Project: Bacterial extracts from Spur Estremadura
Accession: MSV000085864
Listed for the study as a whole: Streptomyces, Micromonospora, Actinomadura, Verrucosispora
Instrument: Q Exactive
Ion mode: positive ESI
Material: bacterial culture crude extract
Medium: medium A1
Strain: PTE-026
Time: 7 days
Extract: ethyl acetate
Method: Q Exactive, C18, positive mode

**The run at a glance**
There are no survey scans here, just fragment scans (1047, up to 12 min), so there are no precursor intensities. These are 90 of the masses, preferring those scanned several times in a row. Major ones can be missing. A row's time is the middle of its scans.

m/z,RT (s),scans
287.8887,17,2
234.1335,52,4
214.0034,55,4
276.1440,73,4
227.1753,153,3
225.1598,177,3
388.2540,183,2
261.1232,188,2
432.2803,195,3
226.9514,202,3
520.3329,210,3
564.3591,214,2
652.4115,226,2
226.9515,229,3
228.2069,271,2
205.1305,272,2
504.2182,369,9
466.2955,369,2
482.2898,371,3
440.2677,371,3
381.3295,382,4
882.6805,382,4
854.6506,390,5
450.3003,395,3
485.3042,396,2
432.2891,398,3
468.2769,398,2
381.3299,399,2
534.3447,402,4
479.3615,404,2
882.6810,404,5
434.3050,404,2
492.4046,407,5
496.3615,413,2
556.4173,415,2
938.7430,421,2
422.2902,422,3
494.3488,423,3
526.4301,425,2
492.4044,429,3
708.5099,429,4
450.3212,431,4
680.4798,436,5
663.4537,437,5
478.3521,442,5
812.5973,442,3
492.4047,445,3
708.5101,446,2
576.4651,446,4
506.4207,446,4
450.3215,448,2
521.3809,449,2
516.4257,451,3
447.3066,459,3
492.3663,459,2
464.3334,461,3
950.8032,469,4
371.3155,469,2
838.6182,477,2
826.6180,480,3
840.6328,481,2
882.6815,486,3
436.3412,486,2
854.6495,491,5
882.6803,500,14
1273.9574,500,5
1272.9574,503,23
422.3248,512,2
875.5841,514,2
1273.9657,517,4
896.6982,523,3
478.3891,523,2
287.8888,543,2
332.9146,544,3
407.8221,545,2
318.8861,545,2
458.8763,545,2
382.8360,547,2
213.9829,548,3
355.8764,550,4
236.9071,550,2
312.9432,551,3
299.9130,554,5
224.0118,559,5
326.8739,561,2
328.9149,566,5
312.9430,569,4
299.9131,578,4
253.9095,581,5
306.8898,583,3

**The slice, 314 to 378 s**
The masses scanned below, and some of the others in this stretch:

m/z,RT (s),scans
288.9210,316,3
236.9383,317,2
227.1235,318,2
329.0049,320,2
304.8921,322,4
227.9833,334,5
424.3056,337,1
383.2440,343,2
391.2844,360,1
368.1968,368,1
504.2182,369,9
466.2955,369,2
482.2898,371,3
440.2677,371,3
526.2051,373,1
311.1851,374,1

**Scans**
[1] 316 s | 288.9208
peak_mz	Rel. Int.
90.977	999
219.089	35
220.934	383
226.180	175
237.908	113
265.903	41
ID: Reads as inorganic or metal-containing ion.

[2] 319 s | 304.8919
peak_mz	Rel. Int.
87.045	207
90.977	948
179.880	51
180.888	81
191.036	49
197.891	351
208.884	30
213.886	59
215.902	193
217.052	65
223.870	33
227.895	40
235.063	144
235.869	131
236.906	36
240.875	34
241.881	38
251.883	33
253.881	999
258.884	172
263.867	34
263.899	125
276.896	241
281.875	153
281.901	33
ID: Reads as inorganic or metal-containing ion.

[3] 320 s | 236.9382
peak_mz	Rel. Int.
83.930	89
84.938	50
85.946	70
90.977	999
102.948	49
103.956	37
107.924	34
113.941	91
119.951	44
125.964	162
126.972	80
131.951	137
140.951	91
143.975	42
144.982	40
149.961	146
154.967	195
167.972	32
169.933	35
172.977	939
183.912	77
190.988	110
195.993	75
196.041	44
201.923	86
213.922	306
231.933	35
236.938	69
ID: Reads as inorganic or metal-containing ion.

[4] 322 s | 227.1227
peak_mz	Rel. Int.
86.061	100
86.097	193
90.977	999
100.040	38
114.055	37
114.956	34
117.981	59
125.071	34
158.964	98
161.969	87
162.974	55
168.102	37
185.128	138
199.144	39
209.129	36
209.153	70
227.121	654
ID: Low-mass fragments fit 86.097 C5H12N+, 86.061 C4H8NO+.

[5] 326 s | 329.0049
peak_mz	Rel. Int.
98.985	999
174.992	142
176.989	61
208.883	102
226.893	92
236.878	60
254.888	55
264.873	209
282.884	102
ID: Reads as inorganic or metal-containing ion.

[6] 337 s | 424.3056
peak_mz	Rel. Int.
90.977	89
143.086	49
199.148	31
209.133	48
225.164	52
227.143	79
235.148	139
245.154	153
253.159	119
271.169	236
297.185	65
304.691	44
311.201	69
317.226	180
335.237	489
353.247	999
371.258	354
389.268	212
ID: [M+NH4]+ of C24H38O5; best candidate, uncertain: 7-Ketodeoxycholic acid, CC(CCC(=O)O)C1CCC2C3C(=O)CC4CC(O)CCC4(C)C3CC(O)C12C.
Chance of each structure for C24H38O5 [M+NH4]+: 65% 7-Ketodeoxycholic acid, CC(CCC(=O)O)C1CCC2C3C(=O)CC4CC(O)CCC4(C)C3CC(O)C12C; 35% other
Peak assignments: m/z 143.086 C11H11+; m/z 209.133 C16H17+; m/z 225.164 C17H21+; m/z 227.143 C16H19O+; m/z 311.201 C21H27O2+; m/z 335.237 C24H31O+; m/z 353.247 C24H33O2+; m/z 371.258 C24H35O3+ (loss of 2 H2O + NH3); m/z 389.268 C24H37O4+ (loss of H2O + NH3)

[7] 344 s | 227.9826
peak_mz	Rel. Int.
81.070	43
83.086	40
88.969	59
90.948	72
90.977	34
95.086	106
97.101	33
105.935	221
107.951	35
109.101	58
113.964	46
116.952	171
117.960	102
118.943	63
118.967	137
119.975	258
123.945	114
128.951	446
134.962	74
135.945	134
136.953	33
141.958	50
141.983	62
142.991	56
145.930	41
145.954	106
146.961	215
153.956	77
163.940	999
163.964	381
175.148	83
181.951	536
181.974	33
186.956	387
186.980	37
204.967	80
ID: Reads as inorganic or metal-containing ion.

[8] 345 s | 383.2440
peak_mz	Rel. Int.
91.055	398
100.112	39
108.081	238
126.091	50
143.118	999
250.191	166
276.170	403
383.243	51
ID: [M+H]+ of C22H30N4O2, probably 1-benzyl-3-[6-(benzylcarbamoylamino)hexyl]urea, O=C(NCCCCCCNC(=O)NCc1ccccc1)NCc1ccccc1.
Chance of each structure for C22H30N4O2 [M+H]+: 74% 1-benzyl-3-[6-(benzylcarbamoylamino)hexyl]urea, O=C(NCCCCCCNC(=O)NCc1ccccc1)NCc1ccccc1; 26% other
Peak assignments: m/z 91.055 C7H7+ benzyl/tropylium; m/z 108.081 C7H10N+; m/z 126.091 C7H12NO+; m/z 143.118 C7H15N2O+; m/z 250.191 C14H24N3O+; m/z 276.170 C15H22N3O2+; m/z 383.243 C22H31N4O2+ (precursor)

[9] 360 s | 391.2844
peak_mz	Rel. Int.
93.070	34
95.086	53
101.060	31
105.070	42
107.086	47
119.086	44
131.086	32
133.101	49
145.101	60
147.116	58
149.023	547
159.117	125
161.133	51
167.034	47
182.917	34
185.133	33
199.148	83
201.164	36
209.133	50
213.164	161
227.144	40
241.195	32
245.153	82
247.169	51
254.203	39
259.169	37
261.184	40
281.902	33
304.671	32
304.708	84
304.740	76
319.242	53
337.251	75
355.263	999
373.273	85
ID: Composition C24H39O4+; not identified further. Likely class: Steroids and steroid derivatives.
Peak assignments: m/z 95.086 C7H11+; m/z 105.070 C8H9+; m/z 107.086 C8H11+; m/z 119.086 C9H11+; m/z 133.101 C10H13+; m/z 145.101 C11H13+; m/z 147.116 C11H15+; m/z 149.023 C8H5O3+; m/z 159.117 C12H15+; m/z 161.133 C12H17+; m/z 167.034 C8H7O4+; m/z 199.148 C15H19+; m/z 209.133 C16H17+; m/z 213.164 C16H21+; m/z 245.153 C16H21O2+; m/z 247.169 C16H23O2+; m/z 261.184 C17H25O2+; m/z 319.242 C24H31+; m/z 337.251 C24H33O+ (loss of 3 H2O); m/z 355.263 C24H35O2+ (loss of 2 H2O); m/z 373.273 C24H37O3+ (loss of H2O)

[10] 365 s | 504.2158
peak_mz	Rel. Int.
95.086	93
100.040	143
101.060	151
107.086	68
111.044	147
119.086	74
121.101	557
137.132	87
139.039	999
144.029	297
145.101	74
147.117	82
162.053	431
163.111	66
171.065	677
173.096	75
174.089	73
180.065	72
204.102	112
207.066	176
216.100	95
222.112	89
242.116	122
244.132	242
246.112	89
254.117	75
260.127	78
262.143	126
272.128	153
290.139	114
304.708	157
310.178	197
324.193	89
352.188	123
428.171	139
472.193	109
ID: Tentative composition C26H34NO9+.
Chance of each structure for C26H33NO9 [M+H]+: 17% Antibiotic BU-2313 B, COC(=O)C1C(C)OC2(C)CC(=O)C3OC12OC(C(C)C=C(C)C=CC(O)=C1C(=O)CNC1=O)C3C; 15% COC(=O)C1C(C)OC2C(C)C(=O)C3OC21OC(C(C)C=C(C)C=CC(O)=C1C(=O)CNC1=O)C3C; 5% COC(=O)C(C)C1OC12CC(=O)C1OC2(C)OC(C(C)C=C(C)C=CC(=O)C2=C(O)NCC2=O)C1C; 63% other
Peak assignments: m/z 95.086 C7H11+; m/z 100.040 C4H6NO2+; m/z 101.060 C5H9O2+; m/z 107.086 C8H11+; m/z 111.044 C6H7O2+; m/z 119.086 C9H11+; m/z 121.101 C9H13+; m/z 137.132 C10H17+; m/z 139.039 C7H7O3+; m/z 144.029 C5H6NO4+; m/z 145.101 C11H13+; m/z 147.117 C11H15+; m/z 163.111 C11H15O+; m/z 171.065 C8H11O4+; m/z 173.096 C12H13O+; m/z 180.065 C9H10NO3+; m/z 204.102 C12H14NO2+; m/z 207.066 C11H11O4+; m/z 222.112 C12H16NO3+; m/z 242.116 C15H16NO2+; m/z 246.112 C14H16NO3+; m/z 254.117 C16H16NO2+; m/z 260.127 C15H18NO3+; m/z 262.143 C15H20NO3+; m/z 272.128 C16H18NO3+; m/z 290.139 C16H20NO4+; m/z 428.171 C23H26NO7+ (loss of C3H8O2); m/z 472.193 C25H30NO8+ (loss of CH4O)

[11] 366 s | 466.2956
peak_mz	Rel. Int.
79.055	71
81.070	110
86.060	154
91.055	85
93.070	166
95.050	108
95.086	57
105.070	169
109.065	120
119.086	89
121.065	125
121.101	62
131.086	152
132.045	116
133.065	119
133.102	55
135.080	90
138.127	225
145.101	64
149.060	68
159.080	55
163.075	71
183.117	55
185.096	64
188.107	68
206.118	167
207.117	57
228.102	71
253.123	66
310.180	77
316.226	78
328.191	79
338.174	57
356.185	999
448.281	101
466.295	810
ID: Tentative composition C29H40NO4+.
Chance of each structure for C29H39NO4 [M+H]+: 9% Heronamide A, CCCC=CC=CCC1CC(O)C2C3C(C)=CC4C=CC(O)C(O)C4C(C)=CC=CC3C(=O)N12; 5% Nivelactam B, CCCC=CC=CCC1CC(O)C(O)C2C(C)=CC3C=CC4OC4C3C(C)=CC=CC2C(=O)N1; 86% other
Peak assignments: m/z 79.055 C6H7+; m/z 81.070 C6H9+; m/z 86.060 C4H8NO+; m/z 91.055 C7H7+; m/z 93.070 C7H9+; m/z 95.050 C6H7O+; m/z 95.086 C7H11+; m/z 105.070 C8H9+; m/z 109.065 C7H9O+; m/z 119.086 C9H11+; m/z 121.065 C8H9O+; m/z 121.101 C9H13+; m/z 131.086 C10H11+; m/z 132.045 C8H6NO+; m/z 133.065 C9H9O+; m/z 133.102 C10H13+; m/z 135.080 C9H11O+; m/z 138.127 C9H16N+; m/z 145.101 C11H13+; m/z 149.060 C9H9O2+; m/z 159.080 C11H11O+; m/z 163.075 C10H11O2+; m/z 183.117 C14H15+; m/z 185.096 C13H13O+; m/z 188.107 C12H14NO+; m/z 206.118 C12H16NO2+; m/z 207.117 C16H15+; m/z 228.102 C14H14NO2+; m/z 253.123 C17H17O2+; m/z 310.180 C20H24NO2+; m/z 316.226 C20H30NO2+; m/z 328.191 C20H26NO3+; m/z 338.174 C21H24NO3+; m/z 356.185 C21H26NO4+; m/z 448.281 C29H38NO3+ (loss of H2O); m/z 466.295 C29H40NO4+ (precursor)

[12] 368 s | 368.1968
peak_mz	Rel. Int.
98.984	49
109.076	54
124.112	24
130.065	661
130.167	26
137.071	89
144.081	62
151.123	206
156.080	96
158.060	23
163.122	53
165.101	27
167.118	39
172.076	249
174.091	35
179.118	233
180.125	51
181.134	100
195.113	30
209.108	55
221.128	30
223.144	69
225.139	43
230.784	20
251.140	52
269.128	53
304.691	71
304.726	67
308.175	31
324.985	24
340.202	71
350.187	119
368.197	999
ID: Tentative composition C21H26N3O3+.
Peak assignments: m/z 109.076 C6H9N2+; m/z 130.065 C9H8N+; m/z 137.071 C7H9N2O+; m/z 144.081 C10H10N+; m/z 151.123 C9H15N2+; m/z 156.080 C11H10N+; m/z 163.122 C10H15N2+; m/z 167.118 C9H15N2O+; m/z 172.076 C11H10NO+; m/z 174.091 C11H12NO+; m/z 179.118 C10H15N2O+; m/z 181.134 C10H17N2O+; m/z 195.113 C10H15N2O2+; m/z 209.108 C14H13N2+; m/z 221.128 C12H17N2O2+; m/z 223.144 C12H19N2O2+; m/z 225.139 C15H17N2+; m/z 251.140 C13H19N2O3+; m/z 269.128 C16H17N2O2+ (loss of C5H9NO); m/z 308.175 C19H22N3O+ (loss of C2H4O2); m/z 340.202 C20H26N3O2+ (loss of CO); m/z 350.187 C21H24N3O2+ (loss of H2O); m/z 368.197 C21H26N3O3+ (precursor)

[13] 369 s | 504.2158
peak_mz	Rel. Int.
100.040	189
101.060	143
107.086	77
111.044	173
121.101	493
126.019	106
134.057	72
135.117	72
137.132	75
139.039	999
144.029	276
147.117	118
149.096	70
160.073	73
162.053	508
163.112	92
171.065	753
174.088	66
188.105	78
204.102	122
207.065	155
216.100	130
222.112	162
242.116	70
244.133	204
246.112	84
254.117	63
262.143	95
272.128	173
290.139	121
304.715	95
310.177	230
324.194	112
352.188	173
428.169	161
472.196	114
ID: Tentative composition C26H34NO9+.
Chance of each structure for C26H33NO9 [M+H]+: 17% Antibiotic BU-2313 B, COC(=O)C1C(C)OC2(C)CC(=O)C3OC12OC(C(C)C=C(C)C=CC(O)=C1C(=O)CNC1=O)C3C; 15% COC(=O)C1C(C)OC2C(C)C(=O)C3OC21OC(C(C)C=C(C)C=CC(O)=C1C(=O)CNC1=O)C3C; 5% COC(=O)C(C)C1OC12CC(=O)C1OC2(C)OC(C(C)C=C(C)C=CC(=O)C2=C(O)NCC2=O)C1C; 63% other
Peak assignments: m/z 100.040 C4H6NO2+; m/z 101.060 C5H9O2+; m/z 107.086 C8H11+; m/z 111.044 C6H7O2+; m/z 121.101 C9H13+; m/z 126.019 C5H4NO3+; m/z 135.117 C10H15+; m/z 137.132 C10H17+; m/z 139.039 C7H7O3+; m/z 144.029 C5H6NO4+; m/z 147.117 C11H15+; m/z 149.096 C10H13O+; m/z 163.112 C11H15O+; m/z 171.065 C8H11O4+; m/z 204.102 C12H14NO2+; m/z 207.065 C11H11O4+; m/z 222.112 C12H16NO3+; m/z 244.133 C15H18NO2+; m/z 246.112 C14H16NO3+; m/z 254.117 C16H16NO2+; m/z 262.143 C15H20NO3+; m/z 272.128 C16H18NO3+; m/z 290.139 C16H20NO4+; m/z 428.169 C23H26NO7+ (loss of C3H8O2); m/z 472.196 C25H30NO8+ (loss of CH4O)

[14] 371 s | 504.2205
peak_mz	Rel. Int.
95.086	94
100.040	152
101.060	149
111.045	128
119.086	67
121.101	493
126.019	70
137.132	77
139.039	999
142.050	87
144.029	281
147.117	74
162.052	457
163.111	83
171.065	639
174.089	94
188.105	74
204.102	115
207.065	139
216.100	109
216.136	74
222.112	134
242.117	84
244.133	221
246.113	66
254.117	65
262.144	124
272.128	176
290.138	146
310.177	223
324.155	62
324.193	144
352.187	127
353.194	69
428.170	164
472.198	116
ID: Tentative composition C26H34NO9+.
Chance of each structure for C26H33NO9 [M+H]+: 17% Antibiotic BU-2313 B, COC(=O)C1C(C)OC2(C)CC(=O)C3OC12OC(C(C)C=C(C)C=CC(O)=C1C(=O)CNC1=O)C3C; 15% COC(=O)C1C(C)OC2C(C)C(=O)C3OC21OC(C(C)C=C(C)C=CC(O)=C1C(=O)CNC1=O)C3C; 5% COC(=O)C(C)C1OC12CC(=O)C1OC2(C)OC(C(C)C=C(C)C=CC(=O)C2=C(O)NCC2=O)C1C; 63% other
Peak assignments: m/z 95.086 C7H11+; m/z 100.040 C4H6NO2+; m/z 101.060 C5H9O2+; m/z 111.045 C6H7O2+; m/z 119.086 C9H11+; m/z 121.101 C9H13+; m/z 126.019 C5H4NO3+; m/z 137.132 C10H17+; m/z 139.039 C7H7O3+; m/z 142.050 C6H8NO3+; m/z 144.029 C5H6NO4+; m/z 147.117 C11H15+; m/z 163.111 C11H15O+; m/z 171.065 C8H11O4+; m/z 204.102 C12H14NO2+; m/z 207.065 C11H11O4+; m/z 222.112 C12H16NO3+; m/z 242.117 C15H16NO2+; m/z 244.133 C15H18NO2+; m/z 246.113 C14H16NO3+; m/z 254.117 C16H16NO2+; m/z 262.144 C15H20NO3+; m/z 272.128 C16H18NO3+; m/z 290.138 C16H20NO4+; m/z 353.194 C19H29O6+; m/z 428.170 C23H26NO7+ (loss of C3H8O2); m/z 472.198 C25H30NO8+ (loss of CH4O)

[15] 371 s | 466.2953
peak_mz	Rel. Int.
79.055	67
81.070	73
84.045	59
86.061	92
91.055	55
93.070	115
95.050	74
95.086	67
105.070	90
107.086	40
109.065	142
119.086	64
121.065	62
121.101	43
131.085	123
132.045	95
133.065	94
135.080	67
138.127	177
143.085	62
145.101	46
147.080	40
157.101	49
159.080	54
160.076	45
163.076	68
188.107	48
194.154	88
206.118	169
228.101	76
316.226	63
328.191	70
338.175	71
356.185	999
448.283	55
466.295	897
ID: Tentative composition C29H40NO4+.
Chance of each structure for C29H39NO4 [M+H]+: 9% Heronamide A, CCCC=CC=CCC1CC(O)C2C3C(C)=CC4C=CC(O)C(O)C4C(C)=CC=CC3C(=O)N12; 5% Nivelactam B, CCCC=CC=CCC1CC(O)C(O)C2C(C)=CC3C=CC4OC4C3C(C)=CC=CC2C(=O)N1; 86% other
Peak assignments: m/z 79.055 C6H7+; m/z 81.070 C6H9+; m/z 84.045 C4H6NO+; m/z 86.061 C4H8NO+; m/z 91.055 C7H7+; m/z 93.070 C7H9+; m/z 95.050 C6H7O+; m/z 95.086 C7H11+; m/z 105.070 C8H9+; m/z 107.086 C8H11+; m/z 109.065 C7H9O+; m/z 119.086 C9H11+; m/z 121.065 C8H9O+; m/z 121.101 C9H13+; m/z 131.085 C10H11+; m/z 132.045 C8H6NO+; m/z 133.065 C9H9O+; m/z 135.080 C9H11O+; m/z 138.127 C9H16N+; m/z 143.085 C11H11+; m/z 145.101 C11H13+; m/z 147.080 C10H11O+; m/z 157.101 C12H13+; m/z 159.080 C11H11O+; m/z 160.076 C10H10NO+; m/z 163.076 C10H11O2+; m/z 188.107 C12H14NO+; m/z 194.154 C12H20NO+; m/z 206.118 C12H16NO2+; m/z 228.101 C14H14NO2+; m/z 316.226 C20H30NO2+; m/z 328.191 C20H26NO3+; m/z 338.175 C21H24NO3+; m/z 356.185 C21H26NO4+; m/z 448.283 C29H38NO3+ (loss of H2O); m/z 466.295 C29H40NO4+ (precursor)

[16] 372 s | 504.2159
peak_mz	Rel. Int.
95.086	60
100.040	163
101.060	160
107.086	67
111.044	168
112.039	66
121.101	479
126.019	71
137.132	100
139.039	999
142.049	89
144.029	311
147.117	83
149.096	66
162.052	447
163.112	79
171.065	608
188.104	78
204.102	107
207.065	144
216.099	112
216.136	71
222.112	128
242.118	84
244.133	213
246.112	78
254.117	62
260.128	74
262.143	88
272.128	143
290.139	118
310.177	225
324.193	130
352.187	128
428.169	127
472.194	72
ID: Tentative composition C26H34NO9+.
Chance of each structure for C26H33NO9 [M+H]+: 17% Antibiotic BU-2313 B, COC(=O)C1C(C)OC2(C)CC(=O)C3OC12OC(C(C)C=C(C)C=CC(O)=C1C(=O)CNC1=O)C3C; 15% COC(=O)C1C(C)OC2C(C)C(=O)C3OC21OC(C(C)C=C(C)C=CC(O)=C1C(=O)CNC1=O)C3C; 5% COC(=O)C(C)C1OC12CC(=O)C1OC2(C)OC(C(C)C=C(C)C=CC(=O)C2=C(O)NCC2=O)C1C; 63% other
Peak assignments: m/z 95.086 C7H11+; m/z 100.040 C4H6NO2+; m/z 101.060 C5H9O2+; m/z 107.086 C8H11+; m/z 111.044 C6H7O2+; m/z 112.039 C5H6NO2+; m/z 121.101 C9H13+; m/z 126.019 C5H4NO3+; m/z 137.132 C10H17+; m/z 139.039 C7H7O3+; m/z 142.049 C6H8NO3+; m/z 144.029 C5H6NO4+; m/z 147.117 C11H15+; m/z 149.096 C10H13O+; m/z 163.112 C11H15O+; m/z 171.065 C8H11O4+; m/z 204.102 C12H14NO2+; m/z 207.065 C11H11O4+; m/z 222.112 C12H16NO3+; m/z 242.118 C15H16NO2+; m/z 244.133 C15H18NO2+; m/z 246.112 C14H16NO3+; m/z 254.117 C16H16NO2+; m/z 260.128 C15H18NO3+; m/z 262.143 C15H20NO3+; m/z 272.128 C16H18NO3+; m/z 290.139 C16H20NO4+; m/z 428.169 C23H26NO7+ (loss of C3H8O2); m/z 472.194 C25H30NO8+ (loss of CH4O)

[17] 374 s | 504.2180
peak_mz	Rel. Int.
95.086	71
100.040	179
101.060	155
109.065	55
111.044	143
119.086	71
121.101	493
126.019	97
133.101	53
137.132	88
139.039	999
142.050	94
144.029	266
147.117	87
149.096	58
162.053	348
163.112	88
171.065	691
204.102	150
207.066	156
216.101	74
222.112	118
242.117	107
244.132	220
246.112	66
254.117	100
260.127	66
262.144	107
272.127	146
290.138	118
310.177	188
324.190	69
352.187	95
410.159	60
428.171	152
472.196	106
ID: Tentative composition C26H34NO9+.
Chance of each structure for C26H33NO9 [M+H]+: 17% Antibiotic BU-2313 B, COC(=O)C1C(C)OC2(C)CC(=O)C3OC12OC(C(C)C=C(C)C=CC(O)=C1C(=O)CNC1=O)C3C; 15% COC(=O)C1C(C)OC2C(C)C(=O)C3OC21OC(C(C)C=C(C)C=CC(O)=C1C(=O)CNC1=O)C3C; 5% COC(=O)C(C)C1OC12CC(=O)C1OC2(C)OC(C(C)C=C(C)C=CC(=O)C2=C(O)NCC2=O)C1C; 63% other
Peak assignments: m/z 95.086 C7H11+; m/z 100.040 C4H6NO2+; m/z 101.060 C5H9O2+; m/z 109.065 C7H9O+; m/z 111.044 C6H7O2+; m/z 119.086 C9H11+; m/z 121.101 C9H13+; m/z 126.019 C5H4NO3+; m/z 133.101 C10H13+; m/z 137.132 C10H17+; m/z 139.039 C7H7O3+; m/z 142.050 C6H8NO3+; m/z 144.029 C5H6NO4+; m/z 147.117 C11H15+; m/z 149.096 C10H13O+; m/z 163.112 C11H15O+; m/z 171.065 C8H11O4+; m/z 204.102 C12H14NO2+; m/z 207.066 C11H11O4+; m/z 216.101 C13H14NO2+; m/z 222.112 C12H16NO3+; m/z 242.117 C15H16NO2+; m/z 244.132 C15H18NO2+; m/z 246.112 C14H16NO3+; m/z 254.117 C16H16NO2+; m/z 260.127 C15H18NO3+; m/z 262.144 C15H20NO3+; m/z 272.127 C16H18NO3+; m/z 290.138 C16H20NO4+; m/z 410.159 C23H24NO6+; m/z 428.171 C23H26NO7+ (loss of C3H8O2); m/z 472.196 C25H30NO8+ (loss of CH4O)

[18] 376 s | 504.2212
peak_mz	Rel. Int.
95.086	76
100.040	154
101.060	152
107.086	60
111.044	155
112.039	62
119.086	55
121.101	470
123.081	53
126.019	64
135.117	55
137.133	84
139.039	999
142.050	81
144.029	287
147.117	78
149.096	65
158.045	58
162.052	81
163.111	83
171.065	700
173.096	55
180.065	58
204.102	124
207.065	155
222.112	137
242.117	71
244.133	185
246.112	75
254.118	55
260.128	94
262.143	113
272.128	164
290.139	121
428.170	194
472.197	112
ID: Likely formula C26H33NO9 ([M+H]+, ion C26H34NO9+).
Chance of each structure for C26H33NO9 [M+H]+: 17% Antibiotic BU-2313 B, COC(=O)C1C(C)OC2(C)CC(=O)C3OC12OC(C(C)C=C(C)C=CC(O)=C1C(=O)CNC1=O)C3C; 15% COC(=O)C1C(C)OC2C(C)C(=O)C3OC21OC(C(C)C=C(C)C=CC(O)=C1C(=O)CNC1=O)C3C; 5% COC(=O)C(C)C1OC12CC(=O)C1OC2(C)OC(C(C)C=C(C)C=CC(=O)C2=C(O)NCC2=O)C1C; 63% other
Peak assignments: m/z 95.086 C7H11+; m/z 100.040 C4H6NO2+; m/z 101.060 C5H9O2+; m/z 107.086 C8H11+; m/z 111.044 C6H7O2+; m/z 112.039 C5H6NO2+; m/z 119.086 C9H11+; m/z 121.101 C9H13+; m/z 123.081 C8H11O+; m/z 126.019 C5H4NO3+; m/z 135.117 C10H15+; m/z 137.133 C10H17+; m/z 139.039 C7H7O3+; m/z 142.050 C6H8NO3+; m/z 144.029 C5H6NO4+; m/z 147.117 C11H15+; m/z 149.096 C10H13O+; m/z 158.045 C6H8NO4+; m/z 163.111 C11H15O+; m/z 171.065 C8H11O4+; m/z 173.096 C12H13O+; m/z 180.065 C9H10NO3+; m/z 204.102 C12H14NO2+; m/z 207.065 C11H11O4+; m/z 222.112 C12H16NO3+; m/z 242.117 C15H16NO2+; m/z 244.133 C15H18NO2+; m/z 246.112 C14H16NO3+; m/z 254.118 C16H16NO2+; m/z 260.128 C15H18NO3+; m/z 262.143 C15H20NO3+; m/z 272.128 C16H18NO3+; m/z 290.139 C16H20NO4+; m/z 428.170 C23H26NO7+ (loss of C3H8O2); m/z 472.197 C25H30NO8+ (loss of CH4O)

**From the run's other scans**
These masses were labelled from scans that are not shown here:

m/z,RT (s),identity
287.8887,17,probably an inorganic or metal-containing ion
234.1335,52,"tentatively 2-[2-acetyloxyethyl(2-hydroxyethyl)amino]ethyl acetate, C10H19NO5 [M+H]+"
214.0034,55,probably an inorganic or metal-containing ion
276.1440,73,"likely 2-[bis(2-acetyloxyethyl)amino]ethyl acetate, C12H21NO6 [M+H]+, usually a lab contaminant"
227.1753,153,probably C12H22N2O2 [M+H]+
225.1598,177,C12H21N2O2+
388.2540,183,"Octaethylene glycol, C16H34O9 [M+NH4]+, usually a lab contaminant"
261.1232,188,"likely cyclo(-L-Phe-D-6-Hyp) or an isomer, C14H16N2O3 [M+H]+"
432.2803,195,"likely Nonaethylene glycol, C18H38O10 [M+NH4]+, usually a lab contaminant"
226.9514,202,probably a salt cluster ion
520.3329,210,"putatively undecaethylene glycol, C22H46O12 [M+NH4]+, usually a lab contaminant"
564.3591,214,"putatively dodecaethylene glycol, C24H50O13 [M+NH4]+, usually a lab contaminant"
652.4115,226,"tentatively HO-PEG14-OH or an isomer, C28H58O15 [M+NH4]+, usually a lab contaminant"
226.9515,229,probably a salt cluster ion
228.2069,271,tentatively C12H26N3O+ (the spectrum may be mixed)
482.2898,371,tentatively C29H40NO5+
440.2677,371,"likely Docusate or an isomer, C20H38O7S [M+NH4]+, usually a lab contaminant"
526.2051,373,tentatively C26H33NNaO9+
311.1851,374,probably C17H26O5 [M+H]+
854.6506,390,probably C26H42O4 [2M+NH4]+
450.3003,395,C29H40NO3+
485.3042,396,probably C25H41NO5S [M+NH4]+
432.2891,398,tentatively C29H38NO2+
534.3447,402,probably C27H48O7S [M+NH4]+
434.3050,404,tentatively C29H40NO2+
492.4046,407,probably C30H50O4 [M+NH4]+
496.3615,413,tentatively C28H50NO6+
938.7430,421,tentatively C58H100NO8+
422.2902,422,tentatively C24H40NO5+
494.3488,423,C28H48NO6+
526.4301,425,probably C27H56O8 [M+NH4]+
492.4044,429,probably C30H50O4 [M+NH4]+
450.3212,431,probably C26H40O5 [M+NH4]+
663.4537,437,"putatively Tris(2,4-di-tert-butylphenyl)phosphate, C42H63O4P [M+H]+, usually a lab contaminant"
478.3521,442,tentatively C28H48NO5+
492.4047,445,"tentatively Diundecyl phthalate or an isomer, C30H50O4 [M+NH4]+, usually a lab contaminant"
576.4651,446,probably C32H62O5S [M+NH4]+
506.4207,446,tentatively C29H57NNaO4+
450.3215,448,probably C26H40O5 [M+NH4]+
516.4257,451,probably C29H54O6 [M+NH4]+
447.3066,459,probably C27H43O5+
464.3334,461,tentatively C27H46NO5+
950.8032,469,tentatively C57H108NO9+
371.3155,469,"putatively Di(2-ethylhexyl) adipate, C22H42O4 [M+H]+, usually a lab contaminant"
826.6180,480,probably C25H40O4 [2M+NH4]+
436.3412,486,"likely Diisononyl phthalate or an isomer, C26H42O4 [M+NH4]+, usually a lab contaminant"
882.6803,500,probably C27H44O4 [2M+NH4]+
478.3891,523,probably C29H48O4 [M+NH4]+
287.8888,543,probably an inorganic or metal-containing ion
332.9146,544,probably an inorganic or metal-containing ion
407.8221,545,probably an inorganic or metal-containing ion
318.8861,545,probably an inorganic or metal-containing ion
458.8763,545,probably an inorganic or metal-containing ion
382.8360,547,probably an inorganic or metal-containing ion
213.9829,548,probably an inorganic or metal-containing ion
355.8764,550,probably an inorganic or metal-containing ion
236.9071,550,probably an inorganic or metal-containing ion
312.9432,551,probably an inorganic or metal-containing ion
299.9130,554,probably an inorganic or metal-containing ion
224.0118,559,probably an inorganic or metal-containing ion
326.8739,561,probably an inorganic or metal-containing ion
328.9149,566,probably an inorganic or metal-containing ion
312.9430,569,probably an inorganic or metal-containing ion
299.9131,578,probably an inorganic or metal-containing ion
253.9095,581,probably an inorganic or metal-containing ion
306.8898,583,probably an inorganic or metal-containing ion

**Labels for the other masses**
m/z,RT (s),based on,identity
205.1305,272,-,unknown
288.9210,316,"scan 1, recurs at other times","probably an inorganic or metal-containing ion (perhaps background, or a peak's tail)"
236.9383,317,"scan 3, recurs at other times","probably an inorganic or metal-containing ion (perhaps background, or a peak's tail)"
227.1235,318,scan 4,unknown
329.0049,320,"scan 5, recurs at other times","probably an inorganic or metal-containing ion (perhaps background, or a peak's tail)"
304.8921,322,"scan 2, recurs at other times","probably an inorganic or metal-containing ion (perhaps background, or a peak's tail)"
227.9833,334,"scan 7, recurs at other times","probably an inorganic or metal-containing ion (perhaps background, or a peak's tail)"
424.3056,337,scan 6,"tentatively 7-Ketodeoxycholic acid, C24H38O5 [M+NH4]+"
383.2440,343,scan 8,"likely 1-benzyl-3-[6-(benzylcarbamoylamino)hexyl]urea, C22H30N4O2 [M+H]+, usually a lab contaminant"
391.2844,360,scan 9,C24H39O4+
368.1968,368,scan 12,tentatively C21H26N3O3+
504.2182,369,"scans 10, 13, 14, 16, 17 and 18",probably C26H33NO9 [M+H]+
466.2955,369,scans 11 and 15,tentatively C29H40NO4+
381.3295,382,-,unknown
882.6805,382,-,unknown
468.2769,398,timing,probably [M+H]+ of the molecule that gives 485.3042 (C25H41NO5S)
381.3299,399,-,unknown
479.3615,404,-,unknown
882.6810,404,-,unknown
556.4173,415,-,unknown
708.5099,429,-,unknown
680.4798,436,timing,"probably [M+NH4]+ of the molecule that gives 663.4537 (putatively Tris(2,4-di-tert-butylphenyl)phosphate), usually a lab contaminant"
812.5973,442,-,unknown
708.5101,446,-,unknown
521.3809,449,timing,probably [M+Na]+ of the molecule that gives 516.4257 (C29H54O6)
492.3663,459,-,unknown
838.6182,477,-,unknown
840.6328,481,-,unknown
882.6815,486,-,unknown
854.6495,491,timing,"probably [2M+NH4]+ of the molecule that gives 436.3412 (likely Diisononyl phthalate or an isomer), usually a lab contaminant"
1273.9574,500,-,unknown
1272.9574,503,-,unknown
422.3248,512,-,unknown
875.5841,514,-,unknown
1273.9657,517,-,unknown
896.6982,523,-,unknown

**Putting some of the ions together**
- At 396 s, 2 masses probably come from one molecule, C25H41NO5S: 485.3042 [M+NH4]+ and 468.2769 [M+H]+.
- At 437 s, 2 masses probably come from one molecule, putatively Tris(2,4-di-tert-butylphenyl)phosphate (C42H63O4P), usually a lab contaminant: 663.4537 [M+H]+ and 680.4798 [M+NH4]+.
- At 451 s, 2 masses probably come from one molecule, C29H54O6: 516.4257 [M+NH4]+ and 521.3809 [M+Na]+.
- At 486 s, 2 masses probably come from one molecule, likely Diisononyl phthalate or an isomer (C26H42O4), usually a lab contaminant: 436.3412 [M+NH4]+ and 854.6495 [2M+NH4]+.